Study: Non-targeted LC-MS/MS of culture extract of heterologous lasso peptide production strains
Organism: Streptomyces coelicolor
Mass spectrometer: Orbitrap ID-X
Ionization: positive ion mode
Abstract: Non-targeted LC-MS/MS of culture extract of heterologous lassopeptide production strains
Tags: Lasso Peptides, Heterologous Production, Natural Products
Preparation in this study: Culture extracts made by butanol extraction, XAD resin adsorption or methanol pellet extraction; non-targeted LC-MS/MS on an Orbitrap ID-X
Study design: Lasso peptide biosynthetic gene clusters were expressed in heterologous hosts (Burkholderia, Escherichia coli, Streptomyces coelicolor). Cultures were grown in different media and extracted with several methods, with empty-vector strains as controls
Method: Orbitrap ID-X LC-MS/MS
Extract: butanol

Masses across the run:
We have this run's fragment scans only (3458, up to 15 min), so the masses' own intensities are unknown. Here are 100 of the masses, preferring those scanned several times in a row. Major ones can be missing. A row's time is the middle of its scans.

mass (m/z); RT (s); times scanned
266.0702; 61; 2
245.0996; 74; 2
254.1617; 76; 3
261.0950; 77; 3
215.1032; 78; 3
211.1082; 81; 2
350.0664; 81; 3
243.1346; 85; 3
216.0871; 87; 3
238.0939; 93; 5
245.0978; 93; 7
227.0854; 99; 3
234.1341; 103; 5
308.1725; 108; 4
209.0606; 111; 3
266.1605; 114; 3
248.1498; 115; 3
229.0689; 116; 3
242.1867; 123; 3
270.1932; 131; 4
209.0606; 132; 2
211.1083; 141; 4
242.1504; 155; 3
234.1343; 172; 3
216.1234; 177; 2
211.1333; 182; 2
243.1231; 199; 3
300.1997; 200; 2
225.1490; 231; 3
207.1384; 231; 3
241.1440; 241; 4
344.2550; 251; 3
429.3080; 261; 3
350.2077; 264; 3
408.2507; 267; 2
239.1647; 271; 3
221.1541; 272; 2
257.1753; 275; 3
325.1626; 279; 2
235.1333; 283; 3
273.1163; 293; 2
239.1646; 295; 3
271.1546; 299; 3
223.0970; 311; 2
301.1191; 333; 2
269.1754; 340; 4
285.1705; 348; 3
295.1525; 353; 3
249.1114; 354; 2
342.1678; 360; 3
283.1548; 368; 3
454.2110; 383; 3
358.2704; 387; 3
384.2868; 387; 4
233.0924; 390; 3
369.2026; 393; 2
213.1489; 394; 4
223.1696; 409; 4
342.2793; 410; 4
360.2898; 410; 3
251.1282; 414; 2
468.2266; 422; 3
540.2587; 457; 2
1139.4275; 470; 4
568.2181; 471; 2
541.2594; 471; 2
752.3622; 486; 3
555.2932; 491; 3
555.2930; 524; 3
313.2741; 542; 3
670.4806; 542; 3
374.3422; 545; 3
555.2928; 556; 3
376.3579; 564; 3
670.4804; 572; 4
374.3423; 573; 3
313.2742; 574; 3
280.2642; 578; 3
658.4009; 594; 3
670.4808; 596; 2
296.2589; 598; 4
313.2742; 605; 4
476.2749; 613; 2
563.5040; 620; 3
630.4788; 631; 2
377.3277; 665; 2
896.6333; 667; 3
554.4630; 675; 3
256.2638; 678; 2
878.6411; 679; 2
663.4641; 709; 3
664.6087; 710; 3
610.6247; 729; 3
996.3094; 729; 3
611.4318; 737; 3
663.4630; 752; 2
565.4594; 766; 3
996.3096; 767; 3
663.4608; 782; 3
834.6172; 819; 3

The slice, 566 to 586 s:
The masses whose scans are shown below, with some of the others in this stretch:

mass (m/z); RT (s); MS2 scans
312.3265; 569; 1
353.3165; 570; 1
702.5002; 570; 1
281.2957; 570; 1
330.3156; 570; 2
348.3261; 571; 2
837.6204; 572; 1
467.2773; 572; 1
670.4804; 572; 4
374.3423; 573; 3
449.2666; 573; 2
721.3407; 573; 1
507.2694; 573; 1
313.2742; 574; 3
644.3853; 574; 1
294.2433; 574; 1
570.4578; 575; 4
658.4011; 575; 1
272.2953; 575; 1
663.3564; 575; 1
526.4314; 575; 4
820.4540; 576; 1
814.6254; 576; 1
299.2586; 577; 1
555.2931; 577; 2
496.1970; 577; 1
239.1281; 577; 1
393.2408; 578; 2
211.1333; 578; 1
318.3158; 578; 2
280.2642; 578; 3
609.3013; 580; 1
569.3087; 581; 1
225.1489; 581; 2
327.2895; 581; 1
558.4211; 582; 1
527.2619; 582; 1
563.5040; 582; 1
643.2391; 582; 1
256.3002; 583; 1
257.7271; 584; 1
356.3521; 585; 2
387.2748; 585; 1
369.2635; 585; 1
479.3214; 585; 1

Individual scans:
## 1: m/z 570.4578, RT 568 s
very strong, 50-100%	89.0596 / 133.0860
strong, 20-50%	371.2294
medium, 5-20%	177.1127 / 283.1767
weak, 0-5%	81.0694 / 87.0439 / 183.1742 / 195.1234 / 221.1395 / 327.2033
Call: C29H64NO9+; most likely C29H60O9 as [M+NH4]+. No structure assigned.
Annotated peaks:
- 87.0439: C4H7O2+
- 89.0596: C4H9O2+
- 133.0860: C6H13O3+
- 177.1127: C8H17O4+
- 183.1742: C12H23O+
Possible structures for C29H60O9 [M+NH4]+ (probability):
- CCCCCCCCCCCC(C)OCCOCCOCCOCCOCCOCCOCCOCCO, p=0.26
- CCCCCCCCCCCCCOCCOCCOCCOCCOCCOCCOCCOCCO, p=0.14
- CCCCCCCCCCC(CC)OCCOCCOCCOCCOCCOCCOCCOCCO (in silico), p=0.04
- CCCCCCC(CCCCCC)OCCOCCOCCOCCOCCOCCOCCOCCO (in silico), p=0.03
- none of these, p=0.53

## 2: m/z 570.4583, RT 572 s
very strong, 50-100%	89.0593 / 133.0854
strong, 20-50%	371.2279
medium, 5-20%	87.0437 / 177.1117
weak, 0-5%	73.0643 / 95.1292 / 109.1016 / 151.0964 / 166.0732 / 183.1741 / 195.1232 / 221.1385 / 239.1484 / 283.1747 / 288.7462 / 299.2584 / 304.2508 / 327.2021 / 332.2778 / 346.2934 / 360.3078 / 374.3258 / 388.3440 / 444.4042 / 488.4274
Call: C29H64NO9+; most likely C29H60O9 as [M+NH4]+. No structure assigned.
Annotated peaks:
- 87.0437: C4H7O2+
- 89.0593: C4H9O2+
- 133.0854: C6H13O3+
- 177.1117: C8H17O4+
- 183.1741: C12H23O+
- 283.1747: C12H27O7+
- 327.2021: C14H31O8+
- 371.2279: C16H35O9+
Possible structures for C29H60O9 [M+NH4]+ (probability):
- CCCCCCCCCCCC(C)OCCOCCOCCOCCOCCOCCOCCOCCO, p=0.26
- CCCCCCCCCCCCCOCCOCCOCCOCCOCCOCCOCCOCCO, p=0.14
- CCCCCCCCCCC(CC)OCCOCCOCCOCCOCCOCCOCCOCCO (in silico), p=0.04
- CCCCCCC(CCCCCC)OCCOCCOCCOCCOCCOCCOCCOCCO (in silico), p=0.03
- none of these, p=0.53

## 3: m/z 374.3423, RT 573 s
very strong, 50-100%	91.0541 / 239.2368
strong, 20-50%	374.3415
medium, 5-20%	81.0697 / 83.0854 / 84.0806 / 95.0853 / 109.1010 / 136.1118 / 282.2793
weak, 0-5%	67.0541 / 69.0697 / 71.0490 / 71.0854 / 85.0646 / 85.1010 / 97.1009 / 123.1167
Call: C25H44NO+; most likely C25H44NO as [M]+. No structure assigned.
Annotated peaks:
- 67.0541: C5H7+
- 81.0697: C6H9+
- 83.0854: C6H11+
- 84.0806: C5H10N+
- 91.0541: C7H7+
- 95.0853: C7H11+
- 109.1010: C8H13+
- 136.1118: C9H14N+
- 239.2368: C16H31O+
- 282.2793: C18H36NO+
- 374.3415: C25H44NO+ (precursor)
Possible structures for C25H44NO [M]+ (probability):
- CCCCCCCCCCCC(=O)CCCC[N+](C)(C)Cc1ccccc1 (in silico), p=0.15
- CCCCCCCCCCCCC(=O)CCC[N+](C)(C)Cc1ccccc1 (in silico), p=0.06
- none of these, p=0.79

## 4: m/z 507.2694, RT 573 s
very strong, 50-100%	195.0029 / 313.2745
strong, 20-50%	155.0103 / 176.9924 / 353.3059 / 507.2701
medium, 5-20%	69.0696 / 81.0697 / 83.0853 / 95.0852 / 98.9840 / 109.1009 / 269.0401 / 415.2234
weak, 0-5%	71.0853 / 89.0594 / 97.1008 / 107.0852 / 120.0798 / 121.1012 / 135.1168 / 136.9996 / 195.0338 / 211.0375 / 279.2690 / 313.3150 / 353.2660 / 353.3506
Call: Likely the lipid LPG 16:0 (C22H45O9P, [M+Na]+).
Annotated peaks:
- 69.0696: C5H9+
- 81.0697: C6H9+
- 83.0853: C6H11+
- 89.0594: C4H9O2+
- 95.0852: C7H11+
- 109.1009: C8H13+
- 176.9924: C3H7NaO5P+
- 195.0029: C3H9NaO6P+
- 269.0401: C6H15NaO8P+
- 313.2745: C19H37O3+
- 507.2701: C22H45NaO9P+ (precursor)

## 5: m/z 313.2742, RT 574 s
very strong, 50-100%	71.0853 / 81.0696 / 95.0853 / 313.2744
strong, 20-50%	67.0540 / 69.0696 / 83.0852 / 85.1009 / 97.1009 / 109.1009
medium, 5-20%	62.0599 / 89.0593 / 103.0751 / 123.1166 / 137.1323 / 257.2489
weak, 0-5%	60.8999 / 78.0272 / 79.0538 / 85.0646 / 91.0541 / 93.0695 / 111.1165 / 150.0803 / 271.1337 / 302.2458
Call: The ion is C19H37O3+. Likely class: Glycerolipids.
Annotated peaks:
- 67.0540: C5H7+
- 69.0696: C5H9+
- 71.0853: C5H11+
- 81.0696: C6H9+
- 83.0852: C6H11+
- 85.0646: C5H9O+
- 85.1009: C6H13+
- 93.0695: C7H9+
- 95.0853: C7H11+
- 97.1009: C7H13+
- 103.0751: C5H11O2+
- 109.1009: C8H13+
- 111.1165: C8H15+
- 123.1166: C9H15+
- 137.1323: C10H17+
- 313.2744: C19H37O3+ (precursor)

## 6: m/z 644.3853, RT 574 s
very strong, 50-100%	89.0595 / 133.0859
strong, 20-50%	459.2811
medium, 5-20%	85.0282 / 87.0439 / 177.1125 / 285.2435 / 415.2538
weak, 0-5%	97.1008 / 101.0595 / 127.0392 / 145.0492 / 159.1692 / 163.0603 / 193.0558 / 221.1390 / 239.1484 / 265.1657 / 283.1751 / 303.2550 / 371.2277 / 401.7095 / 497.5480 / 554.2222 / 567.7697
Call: Small ions: 133.0859 C6H13O3+, 89.0595 C4H9O2+, 87.0439 C4H7O2+, 85.0282 C4H5O2+. Commonly read as 133.0859 (polyethylene glycol unit), 89.0595 (polyethylene glycol unit), though other structures fit. Ranked ion formulas (unconfirmed): C29H58NO14+ 0.44.

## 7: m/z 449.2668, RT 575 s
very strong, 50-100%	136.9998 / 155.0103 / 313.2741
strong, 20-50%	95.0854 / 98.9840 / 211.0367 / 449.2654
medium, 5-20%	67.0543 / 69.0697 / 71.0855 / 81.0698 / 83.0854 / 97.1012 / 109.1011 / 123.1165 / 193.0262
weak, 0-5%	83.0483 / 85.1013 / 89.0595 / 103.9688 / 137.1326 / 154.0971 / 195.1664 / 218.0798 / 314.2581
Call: Appears at about the same time as scan 4, and the two masses fit one molecule, C22H45O9P, as [M+Na]+ there and [M+H-2H2O]+ here. Without that clue: Small ions: 123.1165 C9H15+, 109.1011 C8H13+, 97.1012 C7H13+, 95.0854 C7H11+, 83.0854 C6H11+, 81.0698 C6H9+, 71.0855 C5H11+, 69.0697 C5H9+, 67.0543 C5H7+. Ranked ion formulas (unconfirmed): C22H42O7P+ 0.41.

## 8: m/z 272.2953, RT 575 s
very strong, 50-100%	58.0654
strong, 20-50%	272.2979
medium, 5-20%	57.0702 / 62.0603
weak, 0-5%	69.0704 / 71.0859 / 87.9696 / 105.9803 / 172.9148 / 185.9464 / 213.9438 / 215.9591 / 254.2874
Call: C17H38NO+; most likely C17H37NO as [M+H]+. No structure assigned.
Annotated peaks:
- 57.0702: C4H9+
- 58.0654: C3H8N+
- 62.0603: C2H8NO+
- 272.2979: C17H38NO+ (precursor)

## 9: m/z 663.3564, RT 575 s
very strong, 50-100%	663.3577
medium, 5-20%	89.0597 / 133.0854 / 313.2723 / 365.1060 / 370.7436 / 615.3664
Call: Tentative composition C30H56NaO14+.
Annotated peaks:
- 89.0597: C4H9O2+
- 133.0854: C6H13O3+
- 313.2723: C19H37O3+
- 365.1060: C12H22NaO11+
- 663.3577: C30H56NaO14+ (precursor)

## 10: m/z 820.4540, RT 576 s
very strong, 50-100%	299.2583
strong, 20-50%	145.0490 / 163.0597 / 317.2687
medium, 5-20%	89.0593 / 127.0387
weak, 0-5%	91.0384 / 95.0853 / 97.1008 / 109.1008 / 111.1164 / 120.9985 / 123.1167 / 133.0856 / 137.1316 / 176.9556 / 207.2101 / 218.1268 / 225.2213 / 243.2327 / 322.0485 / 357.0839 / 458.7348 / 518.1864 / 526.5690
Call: Tentative composition C36H70NO19+.
Annotated peaks:
- 89.0593: C4H9O2+
- 95.0853: C7H11+
- 127.0387: C6H7O3+
- 133.0856: C6H13O3+
- 145.0490: C6H9O4+
- 163.0597: C6H11O5+
- 299.2583: C18H35O3+
- 317.2687: C18H37O4+

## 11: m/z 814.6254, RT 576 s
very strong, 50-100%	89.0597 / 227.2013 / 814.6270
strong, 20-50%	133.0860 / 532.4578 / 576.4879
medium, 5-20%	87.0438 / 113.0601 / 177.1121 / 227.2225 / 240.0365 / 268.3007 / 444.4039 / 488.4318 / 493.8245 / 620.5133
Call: Small ions: 133.0860 C6H13O3+, 113.0601 C6H9O2+, 89.0597 C4H9O2+, 87.0438 C4H7O2+. Commonly read as 133.0860 (polyethylene glycol unit), 89.0597 (polyethylene glycol unit), though other structures fit.

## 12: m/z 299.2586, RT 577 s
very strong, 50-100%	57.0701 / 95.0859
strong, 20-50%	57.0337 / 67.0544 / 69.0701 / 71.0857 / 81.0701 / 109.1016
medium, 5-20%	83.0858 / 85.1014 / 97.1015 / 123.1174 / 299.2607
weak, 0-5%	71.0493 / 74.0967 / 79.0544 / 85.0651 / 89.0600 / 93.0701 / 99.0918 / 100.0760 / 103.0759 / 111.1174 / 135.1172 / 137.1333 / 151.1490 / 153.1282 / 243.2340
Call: The ion is C18H35O3+.
Annotated peaks:
- 57.0337: C3H5O+
- 57.0701: C4H9+
- 67.0544: C5H7+
- 69.0701: C5H9+
- 71.0857: C5H11+
- 81.0701: C6H9+
- 83.0858: C6H11+
- 85.1014: C6H13+
- 95.0859: C7H11+
- 97.1015: C7H13+
- 109.1016: C8H13+
- 111.1174: C8H15+
- 123.1174: C9H15+
- 137.1333: C10H17+
- 299.2607: C18H35O3+ (precursor)

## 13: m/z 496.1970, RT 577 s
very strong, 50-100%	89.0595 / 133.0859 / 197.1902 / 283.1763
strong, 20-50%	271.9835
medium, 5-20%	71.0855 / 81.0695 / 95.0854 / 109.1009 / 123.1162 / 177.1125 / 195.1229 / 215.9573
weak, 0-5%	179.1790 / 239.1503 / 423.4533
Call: Small ions: 133.0859 C6H13O3+, 123.1162 C9H15+, 109.1009 C8H13+, 95.0854 C7H11+, 89.0595 C4H9O2+, 81.0695 C6H9+, 71.0855 C5H11+. Commonly read as 133.0859 (polyethylene glycol unit), 89.0595 (polyethylene glycol unit), though other structures fit.

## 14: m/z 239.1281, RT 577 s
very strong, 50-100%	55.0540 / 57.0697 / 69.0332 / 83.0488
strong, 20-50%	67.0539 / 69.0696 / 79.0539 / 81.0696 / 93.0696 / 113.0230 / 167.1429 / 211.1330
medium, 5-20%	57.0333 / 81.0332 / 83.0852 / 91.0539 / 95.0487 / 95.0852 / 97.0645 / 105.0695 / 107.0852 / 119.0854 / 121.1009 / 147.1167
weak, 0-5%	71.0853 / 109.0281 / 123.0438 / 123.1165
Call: C13H19O4+; most likely C13H18O4 as [M+H]+. No structure assigned.
Annotated peaks:
- 55.0540: C4H7+
- 57.0333: C3H5O+
- 57.0697: C4H9+
- 67.0539: C5H7+
- 69.0332: C4H5O+
- 69.0696: C5H9+
- 71.0853: C5H11+
- 79.0539: C6H7+
- 81.0332: C5H5O+
- 81.0696: C6H9+
- 83.0488: C5H7O+
- 83.0852: C6H11+
- 91.0539: C7H7+
- 93.0696: C7H9+
- 95.0487: C6H7O+
- 95.0852: C7H11+
- 97.0645: C6H9O+
- 105.0695: C8H9+
- 107.0852: C8H11+
- 109.0281: C6H5O2+
- 113.0230: C5H5O3+
- 119.0854: C9H11+
- 121.1009: C9H13+
- 123.1165: C9H15+
- 147.1167: C11H15+
- 167.1429: C11H19O+
- 211.1330: C12H19O3+

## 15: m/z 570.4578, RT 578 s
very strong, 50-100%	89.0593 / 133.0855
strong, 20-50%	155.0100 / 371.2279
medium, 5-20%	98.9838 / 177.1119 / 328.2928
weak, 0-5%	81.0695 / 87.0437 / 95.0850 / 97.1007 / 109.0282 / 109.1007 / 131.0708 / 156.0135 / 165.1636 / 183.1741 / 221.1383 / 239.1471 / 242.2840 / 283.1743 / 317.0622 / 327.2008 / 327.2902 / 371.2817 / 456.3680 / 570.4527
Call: C29H64NO9+; most likely C29H60O9 as [M+NH4]+. No structure assigned.
Annotated peaks:
- 87.0437: C4H7O2+
- 89.0593: C4H9O2+
- 133.0855: C6H13O3+
- 177.1119: C8H17O4+
- 183.1741: C12H23O+
- 371.2279: C16H35O9+
- 570.4527: C29H64NO9+ (precursor)
Possible structures for C29H60O9 [M+NH4]+ (probability):
- CCCCCCCCCCCC(C)OCCOCCOCCOCCOCCOCCOCCOCCO, p=0.26
- CCCCCCCCCCCCCOCCOCCOCCOCCOCCOCCOCCOCCO, p=0.14
- CCCCCCCCCCC(CC)OCCOCCOCCOCCOCCOCCOCCOCCO (in silico), p=0.04
- CCCCCCC(CCCCCC)OCCOCCOCCOCCOCCOCCOCCOCCO (in silico), p=0.03
- none of these, p=0.53

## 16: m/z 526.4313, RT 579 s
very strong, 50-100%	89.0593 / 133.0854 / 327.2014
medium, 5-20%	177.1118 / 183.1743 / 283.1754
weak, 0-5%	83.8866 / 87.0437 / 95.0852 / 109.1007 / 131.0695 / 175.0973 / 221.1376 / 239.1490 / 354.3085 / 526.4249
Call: C27H60NO8+; most likely C27H56O8 as [M+NH4]+. No structure assigned.
Annotated peaks:
- 183.1743: C12H23O+
- 239.1490: C10H23O6+
- 283.1754: C12H27O7+
- 327.2014: C14H31O8+
- 526.4249: C27H60NO8+ (precursor)
Possible structures for C27H56O8 [M+NH4]+ (probability):
- CCCCCCCCCCCCCOCCOCCOCCOCCOCCOCCOCCO, p=0.19
- CCCCCCCCCCCC(C)OCCOCCOCCOCCOCCOCCOCCO (in silico), p=0.10
- none of these, p=0.71

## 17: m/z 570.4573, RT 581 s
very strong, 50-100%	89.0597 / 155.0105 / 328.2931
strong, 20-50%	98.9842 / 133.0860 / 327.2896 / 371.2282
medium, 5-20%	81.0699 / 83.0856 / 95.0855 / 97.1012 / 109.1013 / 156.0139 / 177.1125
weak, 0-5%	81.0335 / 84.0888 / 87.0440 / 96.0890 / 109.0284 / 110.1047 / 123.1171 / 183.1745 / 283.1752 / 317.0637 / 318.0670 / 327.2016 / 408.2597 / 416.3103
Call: The ion is C29H64NO9+. This scan alone may not settle the call.

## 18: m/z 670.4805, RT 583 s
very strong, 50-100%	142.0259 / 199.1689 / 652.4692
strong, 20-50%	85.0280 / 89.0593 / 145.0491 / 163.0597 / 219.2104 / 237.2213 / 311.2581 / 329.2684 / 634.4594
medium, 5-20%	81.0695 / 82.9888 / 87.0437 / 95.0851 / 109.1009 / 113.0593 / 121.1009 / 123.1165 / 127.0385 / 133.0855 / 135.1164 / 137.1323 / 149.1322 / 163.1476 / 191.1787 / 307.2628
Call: Neutral losses: H2O to 652.4692, 2 H2O to 634.4594. Small ions: 163.1476 C12H19+, 149.1322 C11H17+, 137.1323 C10H17+, 135.1164 C10H15+, 123.1165 C9H15+, 121.1009 C9H13+, 109.1009 C8H13+, 95.0851 C7H11+, 89.0593 C4H9O2+, 87.0437 C4H7O2+, 85.0280 C4H5O2+, 81.0695 C6H9+. Commonly read as 89.0593 (polyethylene glycol unit), though other structures fit.

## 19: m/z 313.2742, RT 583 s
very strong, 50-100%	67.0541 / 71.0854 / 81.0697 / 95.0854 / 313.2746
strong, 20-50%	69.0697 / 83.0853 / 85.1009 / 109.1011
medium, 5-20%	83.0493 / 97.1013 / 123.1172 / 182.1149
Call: The ion is C19H37O3+.
Annotated peaks:
- 67.0541: C5H7+
- 69.0697: C5H9+
- 71.0854: C5H11+
- 81.0697: C6H9+
- 83.0493: C5H7O+
- 83.0853: C6H11+
- 85.1009: C6H13+
- 95.0854: C7H11+
- 97.1013: C7H13+
- 109.1011: C8H13+
- 123.1172: C9H15+
- 313.2746: C19H37O3+ (precursor)

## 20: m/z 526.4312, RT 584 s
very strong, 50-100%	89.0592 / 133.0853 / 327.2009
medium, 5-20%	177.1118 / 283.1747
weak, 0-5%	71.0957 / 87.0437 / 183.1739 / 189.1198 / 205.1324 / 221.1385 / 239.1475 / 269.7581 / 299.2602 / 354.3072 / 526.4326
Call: C27H60NO8+; most likely C27H56O8 as [M+NH4]+. No structure assigned.
Annotated peaks:
- 87.0437: C4H7O2+
- 283.1747: C12H27O7+
- 327.2009: C14H31O8+
- 526.4326: C27H60NO8+ (precursor)
Possible structures for C27H56O8 [M+NH4]+ (probability):
- CCCCCCCCCCCCCOCCOCCOCCOCCOCCOCCOCCO, p=0.19
- CCCCCCCCCCCC(C)OCCOCCOCCOCCOCCOCCOCCO (in silico), p=0.10
- none of these, p=0.71

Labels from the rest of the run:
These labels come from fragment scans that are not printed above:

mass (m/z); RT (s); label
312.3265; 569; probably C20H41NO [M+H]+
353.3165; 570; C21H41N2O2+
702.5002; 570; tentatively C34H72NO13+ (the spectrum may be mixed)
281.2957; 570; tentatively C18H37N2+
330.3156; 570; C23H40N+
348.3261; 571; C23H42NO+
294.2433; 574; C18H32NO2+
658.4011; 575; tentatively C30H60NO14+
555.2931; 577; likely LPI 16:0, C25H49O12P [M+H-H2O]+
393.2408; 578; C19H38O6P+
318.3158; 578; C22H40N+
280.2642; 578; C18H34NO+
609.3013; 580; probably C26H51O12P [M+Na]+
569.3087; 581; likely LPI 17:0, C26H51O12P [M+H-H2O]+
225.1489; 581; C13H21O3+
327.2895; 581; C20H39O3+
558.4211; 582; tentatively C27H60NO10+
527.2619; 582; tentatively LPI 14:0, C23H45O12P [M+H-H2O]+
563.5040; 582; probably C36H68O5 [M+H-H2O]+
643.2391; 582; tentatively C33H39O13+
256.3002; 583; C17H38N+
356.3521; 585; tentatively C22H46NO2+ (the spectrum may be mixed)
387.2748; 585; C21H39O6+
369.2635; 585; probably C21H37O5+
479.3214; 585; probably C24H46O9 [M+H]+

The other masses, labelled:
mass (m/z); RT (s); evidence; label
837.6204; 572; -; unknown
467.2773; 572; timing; probably [M+H-H2O]+ of the molecule that gives 507.2694 (likely LPG 16:0)
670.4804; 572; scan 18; unknown
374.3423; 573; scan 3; probably C25H44NO [M]+
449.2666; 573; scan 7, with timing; probably [M+H-2H2O]+ of the molecule that gives 507.2694 (likely LPG 16:0)
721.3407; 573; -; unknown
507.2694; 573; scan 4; likely LPG 16:0, C22H45O9P [M+Na]+
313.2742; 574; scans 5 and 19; C19H37O3+
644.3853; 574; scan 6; unknown
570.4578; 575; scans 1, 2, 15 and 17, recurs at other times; probably C29H60O9 [M+NH4]+ (perhaps background, or a peak's tail)
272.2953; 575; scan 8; probably C17H37NO [M+H]+
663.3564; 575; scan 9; tentatively C30H56NaO14+
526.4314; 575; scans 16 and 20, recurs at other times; probably C27H56O8 [M+NH4]+ (perhaps background, or a peak's tail)
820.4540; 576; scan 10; tentatively C36H70NO19+
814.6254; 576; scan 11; unknown
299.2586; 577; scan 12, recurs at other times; C18H35O3+ (perhaps background, or a peak's tail)
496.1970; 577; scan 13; unknown
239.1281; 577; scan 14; probably C13H18O4 [M+H]+
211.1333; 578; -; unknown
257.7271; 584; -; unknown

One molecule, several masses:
- At 573 s, 3 masses probably come from one molecule, likely LPG 16:0 (C22H45O9P): 507.2694 [M+Na]+, 467.2773 [M+H-H2O]+ and 449.2666 [M+H-2H2O]+.